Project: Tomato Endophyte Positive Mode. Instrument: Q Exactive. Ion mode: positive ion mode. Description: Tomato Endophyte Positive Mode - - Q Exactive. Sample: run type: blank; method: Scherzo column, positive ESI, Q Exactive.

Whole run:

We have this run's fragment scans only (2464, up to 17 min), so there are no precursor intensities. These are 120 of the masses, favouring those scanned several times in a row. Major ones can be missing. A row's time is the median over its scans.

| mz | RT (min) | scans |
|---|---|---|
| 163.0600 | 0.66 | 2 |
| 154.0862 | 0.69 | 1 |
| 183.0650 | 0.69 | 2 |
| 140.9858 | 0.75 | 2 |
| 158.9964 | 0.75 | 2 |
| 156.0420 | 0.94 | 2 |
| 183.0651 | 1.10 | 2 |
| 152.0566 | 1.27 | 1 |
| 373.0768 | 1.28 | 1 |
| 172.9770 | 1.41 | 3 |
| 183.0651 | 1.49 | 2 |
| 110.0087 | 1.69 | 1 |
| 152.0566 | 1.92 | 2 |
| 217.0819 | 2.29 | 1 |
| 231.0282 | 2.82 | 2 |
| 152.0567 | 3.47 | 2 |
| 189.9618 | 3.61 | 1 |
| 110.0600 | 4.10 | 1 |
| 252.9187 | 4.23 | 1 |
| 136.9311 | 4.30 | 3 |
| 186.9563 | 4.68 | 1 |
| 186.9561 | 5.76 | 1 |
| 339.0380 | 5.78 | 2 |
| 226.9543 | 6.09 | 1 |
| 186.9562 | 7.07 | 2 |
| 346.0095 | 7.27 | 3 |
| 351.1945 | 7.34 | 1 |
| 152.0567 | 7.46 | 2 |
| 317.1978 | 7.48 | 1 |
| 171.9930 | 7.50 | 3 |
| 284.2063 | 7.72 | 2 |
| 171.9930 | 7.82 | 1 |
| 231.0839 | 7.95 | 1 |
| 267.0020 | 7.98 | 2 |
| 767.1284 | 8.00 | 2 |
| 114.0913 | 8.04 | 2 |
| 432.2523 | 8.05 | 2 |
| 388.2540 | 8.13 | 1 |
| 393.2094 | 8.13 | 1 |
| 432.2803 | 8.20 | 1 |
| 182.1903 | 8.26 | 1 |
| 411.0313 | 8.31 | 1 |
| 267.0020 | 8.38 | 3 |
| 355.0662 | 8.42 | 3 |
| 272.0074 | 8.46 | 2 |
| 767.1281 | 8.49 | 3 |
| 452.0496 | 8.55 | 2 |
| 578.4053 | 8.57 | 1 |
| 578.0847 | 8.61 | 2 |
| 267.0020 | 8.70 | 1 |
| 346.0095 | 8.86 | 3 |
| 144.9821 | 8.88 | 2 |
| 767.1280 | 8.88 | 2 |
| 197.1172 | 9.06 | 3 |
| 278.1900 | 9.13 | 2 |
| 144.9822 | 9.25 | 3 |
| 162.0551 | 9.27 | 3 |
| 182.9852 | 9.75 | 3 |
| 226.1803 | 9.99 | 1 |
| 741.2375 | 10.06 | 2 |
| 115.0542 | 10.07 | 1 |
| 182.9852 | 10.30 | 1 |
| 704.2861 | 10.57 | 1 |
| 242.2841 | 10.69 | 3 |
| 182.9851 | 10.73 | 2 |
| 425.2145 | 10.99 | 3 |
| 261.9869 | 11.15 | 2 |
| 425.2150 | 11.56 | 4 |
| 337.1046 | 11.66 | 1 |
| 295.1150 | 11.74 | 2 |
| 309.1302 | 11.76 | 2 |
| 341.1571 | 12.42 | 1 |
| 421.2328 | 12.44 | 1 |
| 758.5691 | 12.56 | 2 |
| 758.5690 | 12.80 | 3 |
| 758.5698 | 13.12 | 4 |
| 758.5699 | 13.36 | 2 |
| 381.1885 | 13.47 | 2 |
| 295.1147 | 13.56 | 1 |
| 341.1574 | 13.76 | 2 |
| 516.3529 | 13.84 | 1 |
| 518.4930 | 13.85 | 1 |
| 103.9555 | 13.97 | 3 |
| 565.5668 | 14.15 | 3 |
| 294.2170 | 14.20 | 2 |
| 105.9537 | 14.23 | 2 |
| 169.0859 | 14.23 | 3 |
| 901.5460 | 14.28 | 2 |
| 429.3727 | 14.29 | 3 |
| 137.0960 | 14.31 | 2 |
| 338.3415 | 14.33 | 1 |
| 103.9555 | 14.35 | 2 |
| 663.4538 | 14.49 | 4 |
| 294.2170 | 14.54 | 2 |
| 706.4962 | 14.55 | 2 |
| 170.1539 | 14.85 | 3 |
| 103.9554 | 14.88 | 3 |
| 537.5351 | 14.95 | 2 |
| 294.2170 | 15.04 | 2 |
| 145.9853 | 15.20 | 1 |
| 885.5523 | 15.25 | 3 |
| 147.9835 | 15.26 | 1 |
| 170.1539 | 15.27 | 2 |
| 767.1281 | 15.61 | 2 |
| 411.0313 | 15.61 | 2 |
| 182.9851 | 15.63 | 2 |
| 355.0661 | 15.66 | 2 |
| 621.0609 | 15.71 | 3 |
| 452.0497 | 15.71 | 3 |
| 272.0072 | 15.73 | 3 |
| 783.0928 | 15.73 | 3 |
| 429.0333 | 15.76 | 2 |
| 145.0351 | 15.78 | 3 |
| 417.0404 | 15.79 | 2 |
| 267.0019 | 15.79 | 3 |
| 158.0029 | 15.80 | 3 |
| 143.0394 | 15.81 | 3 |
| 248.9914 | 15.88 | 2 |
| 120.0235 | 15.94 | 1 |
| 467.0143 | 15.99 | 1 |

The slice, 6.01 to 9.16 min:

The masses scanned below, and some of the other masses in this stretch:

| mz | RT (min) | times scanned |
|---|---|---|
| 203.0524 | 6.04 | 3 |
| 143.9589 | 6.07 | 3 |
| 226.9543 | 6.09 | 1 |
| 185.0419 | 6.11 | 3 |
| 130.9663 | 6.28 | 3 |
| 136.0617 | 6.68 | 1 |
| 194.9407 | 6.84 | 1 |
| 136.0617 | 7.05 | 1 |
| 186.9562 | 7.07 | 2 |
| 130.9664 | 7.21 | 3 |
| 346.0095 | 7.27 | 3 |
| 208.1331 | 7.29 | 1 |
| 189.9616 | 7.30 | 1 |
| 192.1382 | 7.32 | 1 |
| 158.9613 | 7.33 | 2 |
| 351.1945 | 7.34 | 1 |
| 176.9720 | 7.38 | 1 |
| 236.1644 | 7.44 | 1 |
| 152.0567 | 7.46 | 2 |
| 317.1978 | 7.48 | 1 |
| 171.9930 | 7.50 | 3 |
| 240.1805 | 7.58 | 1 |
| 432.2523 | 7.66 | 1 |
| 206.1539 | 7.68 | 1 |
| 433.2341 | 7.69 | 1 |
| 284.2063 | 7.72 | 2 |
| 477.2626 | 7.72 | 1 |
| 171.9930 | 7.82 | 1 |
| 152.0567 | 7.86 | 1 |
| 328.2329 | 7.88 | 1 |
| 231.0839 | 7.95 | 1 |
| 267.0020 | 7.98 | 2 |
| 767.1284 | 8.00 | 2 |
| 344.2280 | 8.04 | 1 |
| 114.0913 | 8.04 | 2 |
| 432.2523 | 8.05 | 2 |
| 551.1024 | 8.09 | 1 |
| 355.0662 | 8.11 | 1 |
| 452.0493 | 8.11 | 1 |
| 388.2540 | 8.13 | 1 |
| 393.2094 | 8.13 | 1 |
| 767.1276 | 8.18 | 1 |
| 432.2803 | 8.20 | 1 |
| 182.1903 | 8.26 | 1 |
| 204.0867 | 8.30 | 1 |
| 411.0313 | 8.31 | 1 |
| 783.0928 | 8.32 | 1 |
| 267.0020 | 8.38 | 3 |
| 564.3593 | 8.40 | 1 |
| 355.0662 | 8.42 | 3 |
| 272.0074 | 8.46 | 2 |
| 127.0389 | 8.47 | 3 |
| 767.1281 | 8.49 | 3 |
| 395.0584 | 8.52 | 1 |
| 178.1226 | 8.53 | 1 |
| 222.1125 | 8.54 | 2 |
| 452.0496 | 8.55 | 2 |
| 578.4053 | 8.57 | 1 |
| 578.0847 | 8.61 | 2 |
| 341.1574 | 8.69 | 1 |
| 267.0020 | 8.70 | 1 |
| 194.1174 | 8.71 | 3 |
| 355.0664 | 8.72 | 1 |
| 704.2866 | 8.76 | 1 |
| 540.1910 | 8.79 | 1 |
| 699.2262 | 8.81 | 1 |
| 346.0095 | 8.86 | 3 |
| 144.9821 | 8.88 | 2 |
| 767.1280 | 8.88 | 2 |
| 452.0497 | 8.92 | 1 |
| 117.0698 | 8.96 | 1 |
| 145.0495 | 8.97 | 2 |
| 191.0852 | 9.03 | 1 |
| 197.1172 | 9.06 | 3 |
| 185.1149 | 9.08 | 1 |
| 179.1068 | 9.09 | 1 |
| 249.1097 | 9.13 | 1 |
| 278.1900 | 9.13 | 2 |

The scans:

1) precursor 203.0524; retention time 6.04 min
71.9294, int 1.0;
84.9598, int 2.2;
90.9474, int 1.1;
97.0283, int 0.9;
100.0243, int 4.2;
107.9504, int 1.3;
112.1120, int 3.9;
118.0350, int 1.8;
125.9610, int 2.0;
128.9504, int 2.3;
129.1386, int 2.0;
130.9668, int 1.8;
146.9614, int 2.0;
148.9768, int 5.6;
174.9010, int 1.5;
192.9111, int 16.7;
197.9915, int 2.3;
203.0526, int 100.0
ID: Tentative composition C6H12NaO6+.

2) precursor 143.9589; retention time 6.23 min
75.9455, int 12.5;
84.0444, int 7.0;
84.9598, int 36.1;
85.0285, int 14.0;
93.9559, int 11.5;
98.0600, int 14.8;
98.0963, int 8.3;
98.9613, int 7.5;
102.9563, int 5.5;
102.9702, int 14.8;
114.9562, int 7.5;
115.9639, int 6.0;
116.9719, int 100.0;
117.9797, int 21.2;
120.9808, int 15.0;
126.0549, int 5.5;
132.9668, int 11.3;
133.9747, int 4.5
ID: Likely inorganic or metal-containing ion. (p = 0.80)

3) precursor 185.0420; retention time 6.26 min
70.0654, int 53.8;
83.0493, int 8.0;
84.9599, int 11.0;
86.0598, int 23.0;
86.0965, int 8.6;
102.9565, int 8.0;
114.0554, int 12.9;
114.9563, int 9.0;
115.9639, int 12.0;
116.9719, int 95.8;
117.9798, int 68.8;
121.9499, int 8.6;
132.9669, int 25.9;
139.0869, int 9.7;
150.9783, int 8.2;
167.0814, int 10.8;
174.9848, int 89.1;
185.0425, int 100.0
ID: By mass alone: 83.0493 C5H7O+.

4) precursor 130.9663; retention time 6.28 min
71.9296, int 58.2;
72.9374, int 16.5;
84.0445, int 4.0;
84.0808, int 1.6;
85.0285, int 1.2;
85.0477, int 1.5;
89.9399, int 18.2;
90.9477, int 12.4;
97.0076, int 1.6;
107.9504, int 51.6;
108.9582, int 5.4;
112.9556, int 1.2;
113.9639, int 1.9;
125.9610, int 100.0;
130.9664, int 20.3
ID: Likely inorganic or metal-containing ion. (p = 0.80)

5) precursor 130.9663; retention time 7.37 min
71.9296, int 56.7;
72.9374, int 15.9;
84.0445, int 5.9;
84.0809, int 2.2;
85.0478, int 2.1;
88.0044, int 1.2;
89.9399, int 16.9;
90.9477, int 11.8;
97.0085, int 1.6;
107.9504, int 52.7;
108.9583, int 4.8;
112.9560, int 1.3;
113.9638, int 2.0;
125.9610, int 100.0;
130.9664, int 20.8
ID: Likely inorganic or metal-containing ion. (p = 0.80)

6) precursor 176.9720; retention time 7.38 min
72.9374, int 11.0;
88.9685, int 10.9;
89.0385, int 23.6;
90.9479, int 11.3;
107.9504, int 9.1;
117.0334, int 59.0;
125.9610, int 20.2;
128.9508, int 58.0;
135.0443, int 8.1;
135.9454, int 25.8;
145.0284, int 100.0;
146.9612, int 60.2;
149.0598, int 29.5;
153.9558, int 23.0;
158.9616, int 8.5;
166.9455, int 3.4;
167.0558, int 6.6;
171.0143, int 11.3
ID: Likely inorganic or metal-containing ion. (p = 0.80)

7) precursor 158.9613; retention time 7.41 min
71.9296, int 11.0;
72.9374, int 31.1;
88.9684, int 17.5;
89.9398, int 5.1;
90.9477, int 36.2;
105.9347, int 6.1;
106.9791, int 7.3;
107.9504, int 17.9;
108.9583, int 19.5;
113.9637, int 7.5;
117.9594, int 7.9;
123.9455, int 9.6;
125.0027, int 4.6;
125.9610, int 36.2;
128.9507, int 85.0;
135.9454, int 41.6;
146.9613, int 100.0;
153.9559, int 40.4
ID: Likely salt cluster ion. (p = 0.80)

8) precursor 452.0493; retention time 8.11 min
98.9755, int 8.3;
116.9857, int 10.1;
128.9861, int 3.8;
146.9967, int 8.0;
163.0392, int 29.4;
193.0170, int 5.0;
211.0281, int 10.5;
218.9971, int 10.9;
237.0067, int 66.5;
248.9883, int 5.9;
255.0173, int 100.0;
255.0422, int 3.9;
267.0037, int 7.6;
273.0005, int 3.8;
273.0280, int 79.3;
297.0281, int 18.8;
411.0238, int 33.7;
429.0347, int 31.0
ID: Likely metal adduct ion. (p = 0.87)

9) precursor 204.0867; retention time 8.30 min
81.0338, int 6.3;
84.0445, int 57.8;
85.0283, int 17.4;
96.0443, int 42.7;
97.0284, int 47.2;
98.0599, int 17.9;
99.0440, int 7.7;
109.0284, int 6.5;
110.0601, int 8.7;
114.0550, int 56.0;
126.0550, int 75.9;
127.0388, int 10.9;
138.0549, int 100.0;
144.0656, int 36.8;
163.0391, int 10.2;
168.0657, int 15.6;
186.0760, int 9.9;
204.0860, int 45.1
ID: Likely N-acetylglucosamine, CC(=O)NC1C(O)OC(CO)C(O)C1O or a close isomer (C8H15NO6, [M+H-H2O]+). (p = 0.75). Likely class: Organooxygen compounds.
Annotated peaks: 204.0860 C8H14NO5+ precursor | 186.0760 C8H12NO4+ loss of H2O | 168.0657 C8H10NO3+ loss of 2 H2O | 144.0656 C6H10NO3+ loss of C2H4O2 | 138.0549 C7H8NO2+ | 127.0388 C6H7O3+ loss of C2H7NO2 | 126.0550 C6H8NO2+ loss of C2H6O3 | 114.0550 C5H8NO2+ loss of C3H6O3 | 110.0601 C6H8NO+ loss of C2H6O4 | 109.0284 C6H5O2+ | 99.0440 C5H7O2+ | 98.0599 C5H8NO+ | 97.0284 C5H5O2+ | 96.0443 C5H6NO+ | 85.0283 C4H5O2+ | 84.0445 C4H6NO+ | 81.0338 C5H5O+
Ranked candidates: N-acetylglucosamine, CC(=O)NC1C(O)OC(CO)C(O)C1O as [M+H-H2O]+ (0.38) | N-Acetyl-D-Mannosamine, CC(=O)NC(C=O)C(O)C(O)C(O)CO as [M+H-H2O]+ (0.08) | CC1=NC2C(O1)OC(CO)C(O)C2O as [M+H]+ (0.05) | CC(=O)NC1C(O)C(O)OC(CO)C1O as [M+H-H2O]+ (0.03) | other (0.46)

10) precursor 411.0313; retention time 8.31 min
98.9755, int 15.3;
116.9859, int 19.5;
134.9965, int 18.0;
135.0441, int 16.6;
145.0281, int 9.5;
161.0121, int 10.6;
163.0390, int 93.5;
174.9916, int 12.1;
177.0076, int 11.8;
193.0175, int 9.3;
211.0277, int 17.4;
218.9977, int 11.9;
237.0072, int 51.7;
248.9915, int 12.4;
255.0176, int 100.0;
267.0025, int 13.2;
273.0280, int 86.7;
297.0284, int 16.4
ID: Likely metal adduct ion. (p = 0.57)

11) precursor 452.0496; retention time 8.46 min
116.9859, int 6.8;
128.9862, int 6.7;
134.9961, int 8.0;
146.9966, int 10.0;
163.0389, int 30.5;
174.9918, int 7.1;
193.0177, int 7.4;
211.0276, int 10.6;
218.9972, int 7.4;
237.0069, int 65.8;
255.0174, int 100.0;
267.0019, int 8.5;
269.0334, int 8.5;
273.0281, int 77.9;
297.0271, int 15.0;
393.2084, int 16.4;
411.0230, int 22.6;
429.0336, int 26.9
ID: Likely metal adduct ion. (p = 0.87)

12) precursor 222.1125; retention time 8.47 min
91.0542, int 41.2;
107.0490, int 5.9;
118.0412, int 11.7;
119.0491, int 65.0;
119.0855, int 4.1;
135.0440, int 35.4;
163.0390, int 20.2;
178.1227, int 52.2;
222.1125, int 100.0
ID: The ion is C12H16NO3+. (p = 1.00).
Annotated peaks: 222.1125 C12H16NO3+ precursor | 178.1227 C11H16NO+ loss of CO2 | 163.0390 C9H7O3+ loss of C3H9N | 135.0440 C8H7O2+ loss of C4H9NO | 119.0855 C9H11+ | 119.0491 C8H7O+ | 118.0412 C8H6O+• | 107.0490 C7H7O+ | 91.0542 C7H7+

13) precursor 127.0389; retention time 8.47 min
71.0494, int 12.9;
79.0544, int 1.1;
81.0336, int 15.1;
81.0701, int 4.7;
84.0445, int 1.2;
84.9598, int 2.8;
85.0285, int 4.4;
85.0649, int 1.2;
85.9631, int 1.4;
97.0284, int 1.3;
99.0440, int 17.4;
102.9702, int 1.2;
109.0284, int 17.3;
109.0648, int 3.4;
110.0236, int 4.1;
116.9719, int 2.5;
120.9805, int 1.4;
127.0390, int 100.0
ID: The ion is C6H7O3+. (p = 1.00).
Annotated peaks: 127.0390 C6H7O3+ precursor | 109.0284 C6H5O2+ loss of H2O | 99.0440 C5H7O2+ loss of CO | 97.0284 C5H5O2+ loss of CH2O | 85.0285 C4H5O2+ loss of C2H2O | 81.0336 C5H5O+ loss of CH2O2 | 71.0494 C4H7O+ loss of C2O2

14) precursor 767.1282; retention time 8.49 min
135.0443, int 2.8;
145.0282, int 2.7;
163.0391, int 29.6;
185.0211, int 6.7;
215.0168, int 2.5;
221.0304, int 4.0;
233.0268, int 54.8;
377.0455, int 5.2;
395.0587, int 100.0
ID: The ion is C30H32NaO22+. (p = 0.97). Likely class: Organooxygen compounds.
Annotated peaks: 395.0587 C15H16NaO11+ | 233.0268 C6H10NaO8+ | 185.0211 C9H6NaO3+ | 163.0391 C9H7O3+

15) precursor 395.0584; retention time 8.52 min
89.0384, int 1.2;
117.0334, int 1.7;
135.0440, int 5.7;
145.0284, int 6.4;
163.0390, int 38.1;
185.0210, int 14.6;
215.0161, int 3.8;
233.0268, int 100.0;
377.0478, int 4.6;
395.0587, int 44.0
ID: The ion is C15H16NaO11+. (p = 1.00). Likely class: Organooxygen compounds.
Annotated peaks: 395.0587 C15H16NaO11+ precursor | 377.0478 C15H14NaO10+ loss of H2O | 233.0268 C6H10NaO8+ | 185.0210 C9H6NaO3+ | 163.0390 C9H7O3+ | 145.0284 C9H5O2+ | 135.0440 C8H7O2+

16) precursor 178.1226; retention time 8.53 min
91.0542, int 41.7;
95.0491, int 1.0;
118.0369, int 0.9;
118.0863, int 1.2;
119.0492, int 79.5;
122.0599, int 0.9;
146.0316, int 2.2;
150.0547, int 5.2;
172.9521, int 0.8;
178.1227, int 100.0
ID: The ion is C11H16NO+. (p = 1.00).
Annotated peaks: 178.1227 C11H16NO+ precursor | 119.0492 C8H7O+ loss of C3H9N | 91.0542 C7H7+ loss of C4H9NO
Ranked candidates for C11H16NO [M]+: [(E)-2-(4-hydroxyphenyl)ethenyl]-trimethylazanium, C[N+](C)(C)C=Cc1ccc(O)cc1 (0.12) | trimethyl(phenacyl)azanium, C[N+](C)(C)CC(=O)c1ccccc1 (0.10) | trimethyl-(4-methylbenzoyl)azanium, Cc1ccc(C(=O)[N+](C)(C)C)cc1 (0.06) | (2-formylphenyl)methyl-trimethylazanium, C[N+](C)(C)Cc1ccccc1C=O (0.05) | other (0.67)

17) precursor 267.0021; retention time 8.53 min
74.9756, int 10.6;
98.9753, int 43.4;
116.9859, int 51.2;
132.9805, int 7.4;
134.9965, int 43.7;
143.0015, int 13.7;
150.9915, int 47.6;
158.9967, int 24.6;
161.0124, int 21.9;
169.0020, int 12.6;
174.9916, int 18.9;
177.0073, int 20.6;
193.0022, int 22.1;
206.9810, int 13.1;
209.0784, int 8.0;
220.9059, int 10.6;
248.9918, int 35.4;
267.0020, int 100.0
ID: Likely metal adduct ion. (p = 0.85)

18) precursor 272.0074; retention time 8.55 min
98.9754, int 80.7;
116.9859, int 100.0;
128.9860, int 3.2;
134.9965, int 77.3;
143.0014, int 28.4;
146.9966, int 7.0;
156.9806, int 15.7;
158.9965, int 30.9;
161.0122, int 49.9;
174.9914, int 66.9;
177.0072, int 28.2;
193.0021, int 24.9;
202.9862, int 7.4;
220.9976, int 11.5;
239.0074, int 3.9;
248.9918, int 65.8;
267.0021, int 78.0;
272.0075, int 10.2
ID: Likely metal adduct ion. (p = 0.88)

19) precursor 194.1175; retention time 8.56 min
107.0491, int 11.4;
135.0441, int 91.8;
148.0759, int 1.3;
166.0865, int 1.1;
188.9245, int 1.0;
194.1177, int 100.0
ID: The ion is C11H16NO2+. (p = 0.99).
Annotated peaks: 194.1177 C11H16NO2+ precursor | 135.0441 C8H7O2+ loss of C3H9N | 107.0491 C7H7O+ loss of C4H9NO

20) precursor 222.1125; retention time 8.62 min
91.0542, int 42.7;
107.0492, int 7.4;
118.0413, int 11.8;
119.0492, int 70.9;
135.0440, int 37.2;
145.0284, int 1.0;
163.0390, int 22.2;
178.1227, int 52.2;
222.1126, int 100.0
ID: The ion is C12H16NO3+. (p = 1.00).
Annotated peaks: 222.1126 C12H16NO3+ precursor | 178.1227 C11H16NO+ loss of CO2 | 163.0390 C9H7O3+ loss of C3H9N | 135.0440 C8H7O2+ loss of C4H9NO | 119.0492 C8H7O+ | 118.0413 C8H6O+• | 107.0492 C7H7O+ | 91.0542 C7H7+

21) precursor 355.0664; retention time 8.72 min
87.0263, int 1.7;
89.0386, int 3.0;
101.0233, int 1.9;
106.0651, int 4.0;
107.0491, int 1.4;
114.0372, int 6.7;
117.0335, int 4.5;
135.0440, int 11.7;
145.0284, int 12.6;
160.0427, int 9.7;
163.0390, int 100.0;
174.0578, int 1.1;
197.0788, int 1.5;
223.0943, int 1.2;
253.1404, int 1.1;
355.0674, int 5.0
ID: C15H15O10+; most likely C15H14O10 as [M+H]+. No structure assigned. (p = 0.71).
Annotated peaks: 355.0674 C15H15O10+ precursor | 163.0390 C9H7O3+ | 145.0284 C9H5O2+ | 135.0440 C8H7O2+ | 117.0335 C8H5O+
Ranked candidates: O=C(C=Cc1ccc(O)c(O)c1)OC1C(O)C(=O)OC1C(O)C(=O)O as [M+H]+ (0.08) | 2-O-caffeoylglucaric acid, O=C(C=Cc1ccc(O)c(O)c1)OC(C(=O)O)C(O)C(O)C(O)C(=O)O as [M+H-H2O]+ (0.06) | 2-caffeoylisocitric acid, O=C(O)CC(C(=O)O)C(OC(=O)C=Cc1ccc(O)c(O)c1)C(=O)O as [M+H]+ (0.05) | O=C(O)CC(CC(=O)O)(OC(=O)C=Cc1ccc(O)c(O)c1)C(=O)O as [M+H]+ (0.04) | other (0.77)

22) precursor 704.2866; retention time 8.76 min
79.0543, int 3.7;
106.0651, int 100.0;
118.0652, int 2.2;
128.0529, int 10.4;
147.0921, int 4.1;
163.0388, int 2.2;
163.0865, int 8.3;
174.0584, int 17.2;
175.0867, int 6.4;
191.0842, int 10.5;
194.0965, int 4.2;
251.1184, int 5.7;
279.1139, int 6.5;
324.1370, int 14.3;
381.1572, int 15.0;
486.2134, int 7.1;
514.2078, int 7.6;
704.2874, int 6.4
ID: C35H42N7O7S+; most likely C35H41N7O7S as [M+H]+. No structure assigned. (p = 0.77).
Annotated peaks: 704.2874 C35H42N7O7S+ precursor | 251.1184 C16H15N2O+ | 191.0842 C7H15N2O2S+ | 175.0867 C10H11N2O+ | 174.0584 C7H12NO2S+ | 163.0865 C9H11N2O+ | 147.0921 C9H11N2+ | 128.0529 C6H10NS+ | 106.0651 C7H8N+

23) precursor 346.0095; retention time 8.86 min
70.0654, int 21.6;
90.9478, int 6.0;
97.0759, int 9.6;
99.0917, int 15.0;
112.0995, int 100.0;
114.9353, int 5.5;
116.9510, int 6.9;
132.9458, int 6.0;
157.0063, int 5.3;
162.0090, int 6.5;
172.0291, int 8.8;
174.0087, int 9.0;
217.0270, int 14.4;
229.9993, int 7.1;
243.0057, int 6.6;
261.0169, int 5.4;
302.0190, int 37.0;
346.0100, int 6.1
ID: Probably not a sample metabolite as such: iron adduct ion, FeC10H14N2O8+. (p = 0.67)

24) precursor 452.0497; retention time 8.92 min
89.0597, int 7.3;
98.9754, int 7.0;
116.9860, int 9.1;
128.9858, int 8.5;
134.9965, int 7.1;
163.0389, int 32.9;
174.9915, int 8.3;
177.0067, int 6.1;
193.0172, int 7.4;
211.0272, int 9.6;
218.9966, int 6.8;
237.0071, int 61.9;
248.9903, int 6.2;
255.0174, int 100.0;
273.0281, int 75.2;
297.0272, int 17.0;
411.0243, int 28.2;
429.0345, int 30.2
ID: Likely metal adduct ion. (p = 0.87)

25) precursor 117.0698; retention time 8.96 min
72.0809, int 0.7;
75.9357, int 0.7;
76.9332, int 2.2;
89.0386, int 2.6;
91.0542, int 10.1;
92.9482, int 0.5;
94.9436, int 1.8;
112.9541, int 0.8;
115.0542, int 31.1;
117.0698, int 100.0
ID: The ion is C9H9+.

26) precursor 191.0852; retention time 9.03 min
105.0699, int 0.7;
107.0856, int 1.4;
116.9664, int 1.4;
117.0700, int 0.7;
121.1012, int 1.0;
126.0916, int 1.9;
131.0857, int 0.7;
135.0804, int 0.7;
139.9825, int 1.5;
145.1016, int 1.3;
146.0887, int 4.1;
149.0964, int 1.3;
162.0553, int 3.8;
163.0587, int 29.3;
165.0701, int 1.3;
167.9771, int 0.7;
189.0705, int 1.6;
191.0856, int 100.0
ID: Tentative composition C15H11+. May be an in-source fragment.

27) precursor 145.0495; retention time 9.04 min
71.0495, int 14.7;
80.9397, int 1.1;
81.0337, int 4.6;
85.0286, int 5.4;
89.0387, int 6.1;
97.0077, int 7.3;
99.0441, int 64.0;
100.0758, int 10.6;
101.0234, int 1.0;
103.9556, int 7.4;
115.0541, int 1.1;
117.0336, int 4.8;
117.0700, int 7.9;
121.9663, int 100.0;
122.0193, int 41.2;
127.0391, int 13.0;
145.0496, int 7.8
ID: The ion is C6H9O4+. Some main peaks are unassigned, so the spectrum may be mixed.

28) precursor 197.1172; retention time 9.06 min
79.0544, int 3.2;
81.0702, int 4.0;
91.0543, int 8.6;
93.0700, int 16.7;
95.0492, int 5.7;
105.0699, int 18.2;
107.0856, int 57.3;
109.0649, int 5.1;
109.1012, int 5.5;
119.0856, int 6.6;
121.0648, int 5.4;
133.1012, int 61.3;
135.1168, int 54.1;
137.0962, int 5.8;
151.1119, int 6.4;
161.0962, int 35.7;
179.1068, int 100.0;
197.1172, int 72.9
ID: Level 2: Loliolide | C11H16O3 | [M+H]+ | CC1(C)CC(O)CC2(C)OC(=O)C=C12. Belongs to Organoheterocyclic compounds > Benzofurans.
Annotated peaks: 197.1172 C11H17O3+ precursor | 179.1068 C11H15O2+ loss of H2O | 161.0962 C11H13O+ loss of 2 H2O | 151.1119 C10H15O+ loss of CH2O2 | 137.0962 C9H13O+ loss of C2H4O2 | 135.1168 C10H15+ loss of CH2O3 | 133.1012 C10H13+ loss of CH2O2 + H2O | 121.0648 C8H9O+ loss of C3H8O2 | 119.0856 C9H11+ loss of C2H6O3 | 109.1012 C8H13+ loss of C3H4O3 | 109.0649 C7H9O+ loss of C4H8O2 | 107.0856 C8H11+ loss of C3H6O3 | 105.0699 C8H9+ loss of C3H8O3 | 95.0492 C6H7O+ | 93.0700 C7H9+ | 91.0543 C7H7+ | 81.0702 C6H9+ | 79.0544 C6H7+

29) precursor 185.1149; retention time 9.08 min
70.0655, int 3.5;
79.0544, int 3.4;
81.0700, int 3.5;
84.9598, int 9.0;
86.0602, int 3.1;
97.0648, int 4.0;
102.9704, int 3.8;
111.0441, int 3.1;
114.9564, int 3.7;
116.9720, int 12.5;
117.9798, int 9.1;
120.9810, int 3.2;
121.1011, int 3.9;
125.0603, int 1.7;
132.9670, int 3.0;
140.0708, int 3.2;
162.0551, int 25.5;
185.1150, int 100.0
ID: Likely inorganic or metal-containing ion. A better scan would help confirm this. (p = 0.78)

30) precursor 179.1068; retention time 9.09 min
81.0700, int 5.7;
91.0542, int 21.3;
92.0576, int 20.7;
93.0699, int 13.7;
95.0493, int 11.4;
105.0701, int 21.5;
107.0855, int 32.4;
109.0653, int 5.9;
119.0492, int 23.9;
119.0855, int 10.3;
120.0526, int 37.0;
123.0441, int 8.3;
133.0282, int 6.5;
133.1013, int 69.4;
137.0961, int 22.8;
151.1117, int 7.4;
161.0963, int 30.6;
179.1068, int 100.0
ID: Appears at about the same time as scan 28, and together they fit one molecule, C11H16O3, as [M+H]+ there and [M+H-H2O]+ here. That would make the ion C11H15O2+.
Annotated peaks: 179.1068 C11H15O2+ precursor | 161.0963 C11H13O+ loss of H2O | 151.1117 C10H15O+ loss of CO | 137.0961 C9H13O+ loss of C2H2O | 133.1013 C10H13+ loss of CH2O2 | 123.0441 C7H7O2+ loss of C4H8 | 119.0855 C9H11+ loss of C2H4O2 | 119.0492 C8H7O+ loss of C3H8O | 109.0653 C7H9O+ loss of C4H6O | 107.0855 C8H11+ loss of C3H4O2 | 105.0701 C8H9+ loss of C3H6O2 | 95.0493 C6H7O+ loss of C5H8O | 93.0699 C7H9+ loss of C4H6O2 | 91.0542 C7H7+ loss of C4H8O2 | 81.0700 C6H9+ loss of C5H6O2
Ranked candidates: Loliolide, CC1(C)CC(O)CC2(C)OC(=O)C=C12 as [M+H-H2O]+ (0.19) | 4a,7-dimethyl-6,8a-dihydro-5H-chromen-2-one, CC1=CC2OC(=O)C=CC2(C)CC1 as [M+H]+ (0.04) | other (0.77)

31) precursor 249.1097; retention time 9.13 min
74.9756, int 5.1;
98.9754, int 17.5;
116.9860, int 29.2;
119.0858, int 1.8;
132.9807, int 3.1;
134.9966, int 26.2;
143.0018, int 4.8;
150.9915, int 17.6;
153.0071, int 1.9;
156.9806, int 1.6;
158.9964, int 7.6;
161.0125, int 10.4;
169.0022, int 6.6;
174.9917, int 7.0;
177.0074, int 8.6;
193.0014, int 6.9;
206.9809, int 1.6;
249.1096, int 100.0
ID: The ion is C12H18NaO4+. A better scan would help confirm this.

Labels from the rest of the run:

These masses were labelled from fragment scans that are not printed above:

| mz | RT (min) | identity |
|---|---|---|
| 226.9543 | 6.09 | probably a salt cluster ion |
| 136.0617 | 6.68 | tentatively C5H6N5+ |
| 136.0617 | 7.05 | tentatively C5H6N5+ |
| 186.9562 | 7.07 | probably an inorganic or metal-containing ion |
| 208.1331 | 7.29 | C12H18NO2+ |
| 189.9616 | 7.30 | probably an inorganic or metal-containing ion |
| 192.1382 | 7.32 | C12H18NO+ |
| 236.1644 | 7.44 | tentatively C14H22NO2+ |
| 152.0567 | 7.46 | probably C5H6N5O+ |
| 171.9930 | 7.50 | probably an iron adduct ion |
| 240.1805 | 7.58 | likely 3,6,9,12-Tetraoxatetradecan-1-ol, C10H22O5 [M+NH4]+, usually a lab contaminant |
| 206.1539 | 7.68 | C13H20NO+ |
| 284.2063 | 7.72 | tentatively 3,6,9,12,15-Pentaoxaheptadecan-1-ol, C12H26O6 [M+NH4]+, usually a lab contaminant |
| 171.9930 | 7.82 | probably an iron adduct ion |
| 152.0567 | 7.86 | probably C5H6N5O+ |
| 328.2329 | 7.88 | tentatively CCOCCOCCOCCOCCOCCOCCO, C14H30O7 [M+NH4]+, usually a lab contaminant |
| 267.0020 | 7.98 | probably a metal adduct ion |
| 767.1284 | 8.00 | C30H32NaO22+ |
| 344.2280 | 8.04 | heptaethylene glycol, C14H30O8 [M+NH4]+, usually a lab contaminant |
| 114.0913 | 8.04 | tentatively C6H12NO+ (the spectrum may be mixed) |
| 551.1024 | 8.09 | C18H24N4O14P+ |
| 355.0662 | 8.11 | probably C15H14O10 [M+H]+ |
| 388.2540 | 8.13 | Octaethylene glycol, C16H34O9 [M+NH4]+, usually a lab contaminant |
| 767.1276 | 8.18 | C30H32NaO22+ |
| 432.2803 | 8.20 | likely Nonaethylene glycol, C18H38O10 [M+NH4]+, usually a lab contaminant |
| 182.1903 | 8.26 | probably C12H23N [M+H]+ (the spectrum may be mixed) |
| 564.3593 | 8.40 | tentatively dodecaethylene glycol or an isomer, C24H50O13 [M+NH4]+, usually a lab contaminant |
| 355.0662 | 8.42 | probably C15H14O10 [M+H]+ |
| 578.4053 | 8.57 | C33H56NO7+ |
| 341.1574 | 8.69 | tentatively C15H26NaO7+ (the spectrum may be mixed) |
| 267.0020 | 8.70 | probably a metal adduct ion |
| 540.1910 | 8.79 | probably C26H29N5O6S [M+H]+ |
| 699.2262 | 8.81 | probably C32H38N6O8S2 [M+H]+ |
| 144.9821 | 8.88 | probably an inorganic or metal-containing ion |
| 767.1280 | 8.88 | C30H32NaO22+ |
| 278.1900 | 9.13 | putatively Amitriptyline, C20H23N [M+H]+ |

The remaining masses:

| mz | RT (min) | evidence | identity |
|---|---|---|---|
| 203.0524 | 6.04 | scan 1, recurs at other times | tentatively C6H12NaO6+ (perhaps background, or a peak's tail) |
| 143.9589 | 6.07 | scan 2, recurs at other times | probably an inorganic or metal-containing ion (perhaps background, or a peak's tail) |
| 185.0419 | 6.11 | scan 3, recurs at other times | no label (perhaps background, or a peak's tail) |
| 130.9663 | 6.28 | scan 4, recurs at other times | probably an inorganic or metal-containing ion (perhaps background, or a peak's tail) |
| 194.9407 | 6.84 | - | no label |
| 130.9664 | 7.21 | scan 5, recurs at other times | probably an inorganic or metal-containing ion (perhaps background, or a peak's tail) |
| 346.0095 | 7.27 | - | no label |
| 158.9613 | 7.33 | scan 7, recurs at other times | probably a salt cluster ion (perhaps background, or a peak's tail) |
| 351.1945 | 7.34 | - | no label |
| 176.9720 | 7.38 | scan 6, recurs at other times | probably an inorganic or metal-containing ion (perhaps background, or a peak's tail) |
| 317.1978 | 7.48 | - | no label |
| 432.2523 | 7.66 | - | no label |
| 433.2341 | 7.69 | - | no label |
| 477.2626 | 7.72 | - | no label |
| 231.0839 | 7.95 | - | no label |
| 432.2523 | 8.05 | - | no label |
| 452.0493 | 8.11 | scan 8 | probably a metal adduct ion |
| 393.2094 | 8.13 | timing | probably [M+Na]+ of the molecule that gives 388.2540 (Octaethylene glycol), usually a lab contaminant |
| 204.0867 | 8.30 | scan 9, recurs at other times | likely N-acetylglucosamine or an isomer, C8H15NO6 [M+H-H2O]+ (perhaps background, or a peak's tail) |
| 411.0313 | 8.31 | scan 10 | probably a metal adduct ion |
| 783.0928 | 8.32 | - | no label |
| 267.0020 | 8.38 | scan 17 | probably a metal adduct ion |
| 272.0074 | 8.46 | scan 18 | probably a metal adduct ion |
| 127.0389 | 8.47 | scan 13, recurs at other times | C6H7O3+ (perhaps background, or a peak's tail) |
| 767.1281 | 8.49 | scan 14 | C30H32NaO22+ |
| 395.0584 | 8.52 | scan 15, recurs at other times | C15H16NaO11+ (perhaps background, or a peak's tail) |
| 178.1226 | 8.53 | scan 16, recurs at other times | C11H16NO+ (perhaps background, or a peak's tail) |
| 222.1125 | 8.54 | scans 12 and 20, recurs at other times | C12H16NO3+ (perhaps background, or a peak's tail) |
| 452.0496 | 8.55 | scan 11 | probably a metal adduct ion |
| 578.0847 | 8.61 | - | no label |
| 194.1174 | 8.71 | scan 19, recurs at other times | C11H16NO2+ (perhaps background, or a peak's tail) |
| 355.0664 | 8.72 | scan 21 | probably C15H14O10 [M+H]+ |
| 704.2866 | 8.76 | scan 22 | probably C35H41N7O7S [M+H]+ |
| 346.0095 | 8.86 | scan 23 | probably an iron adduct ion |
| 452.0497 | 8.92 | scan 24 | probably a metal adduct ion |
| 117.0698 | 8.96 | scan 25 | probably C9H9+ |
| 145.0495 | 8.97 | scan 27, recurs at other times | probably C6H9O4+ (the spectrum may be mixed) (perhaps background, or a peak's tail) |
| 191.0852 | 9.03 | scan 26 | tentatively C15H11+ |
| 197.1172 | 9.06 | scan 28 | putatively Loliolide, C11H16O3 [M+H]+ |
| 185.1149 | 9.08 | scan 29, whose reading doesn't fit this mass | no label |
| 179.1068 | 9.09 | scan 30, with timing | probably [M+H-H2O]+ of the molecule that gives 197.1172 (putatively Loliolide) |
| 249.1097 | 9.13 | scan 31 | probably C12H18NaO4+ |

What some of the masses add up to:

- At 8.13 min, 2 masses probably come from one molecule, Octaethylene glycol (C16H34O9), usually a lab contaminant: 388.2540 [M+NH4]+ and 393.2094 [M+Na]+.
- At 9.06 min, 2 masses probably come from one molecule, putatively Loliolide (C11H16O3): 197.1172 [M+H]+ and 179.1068 [M+H-H2O]+.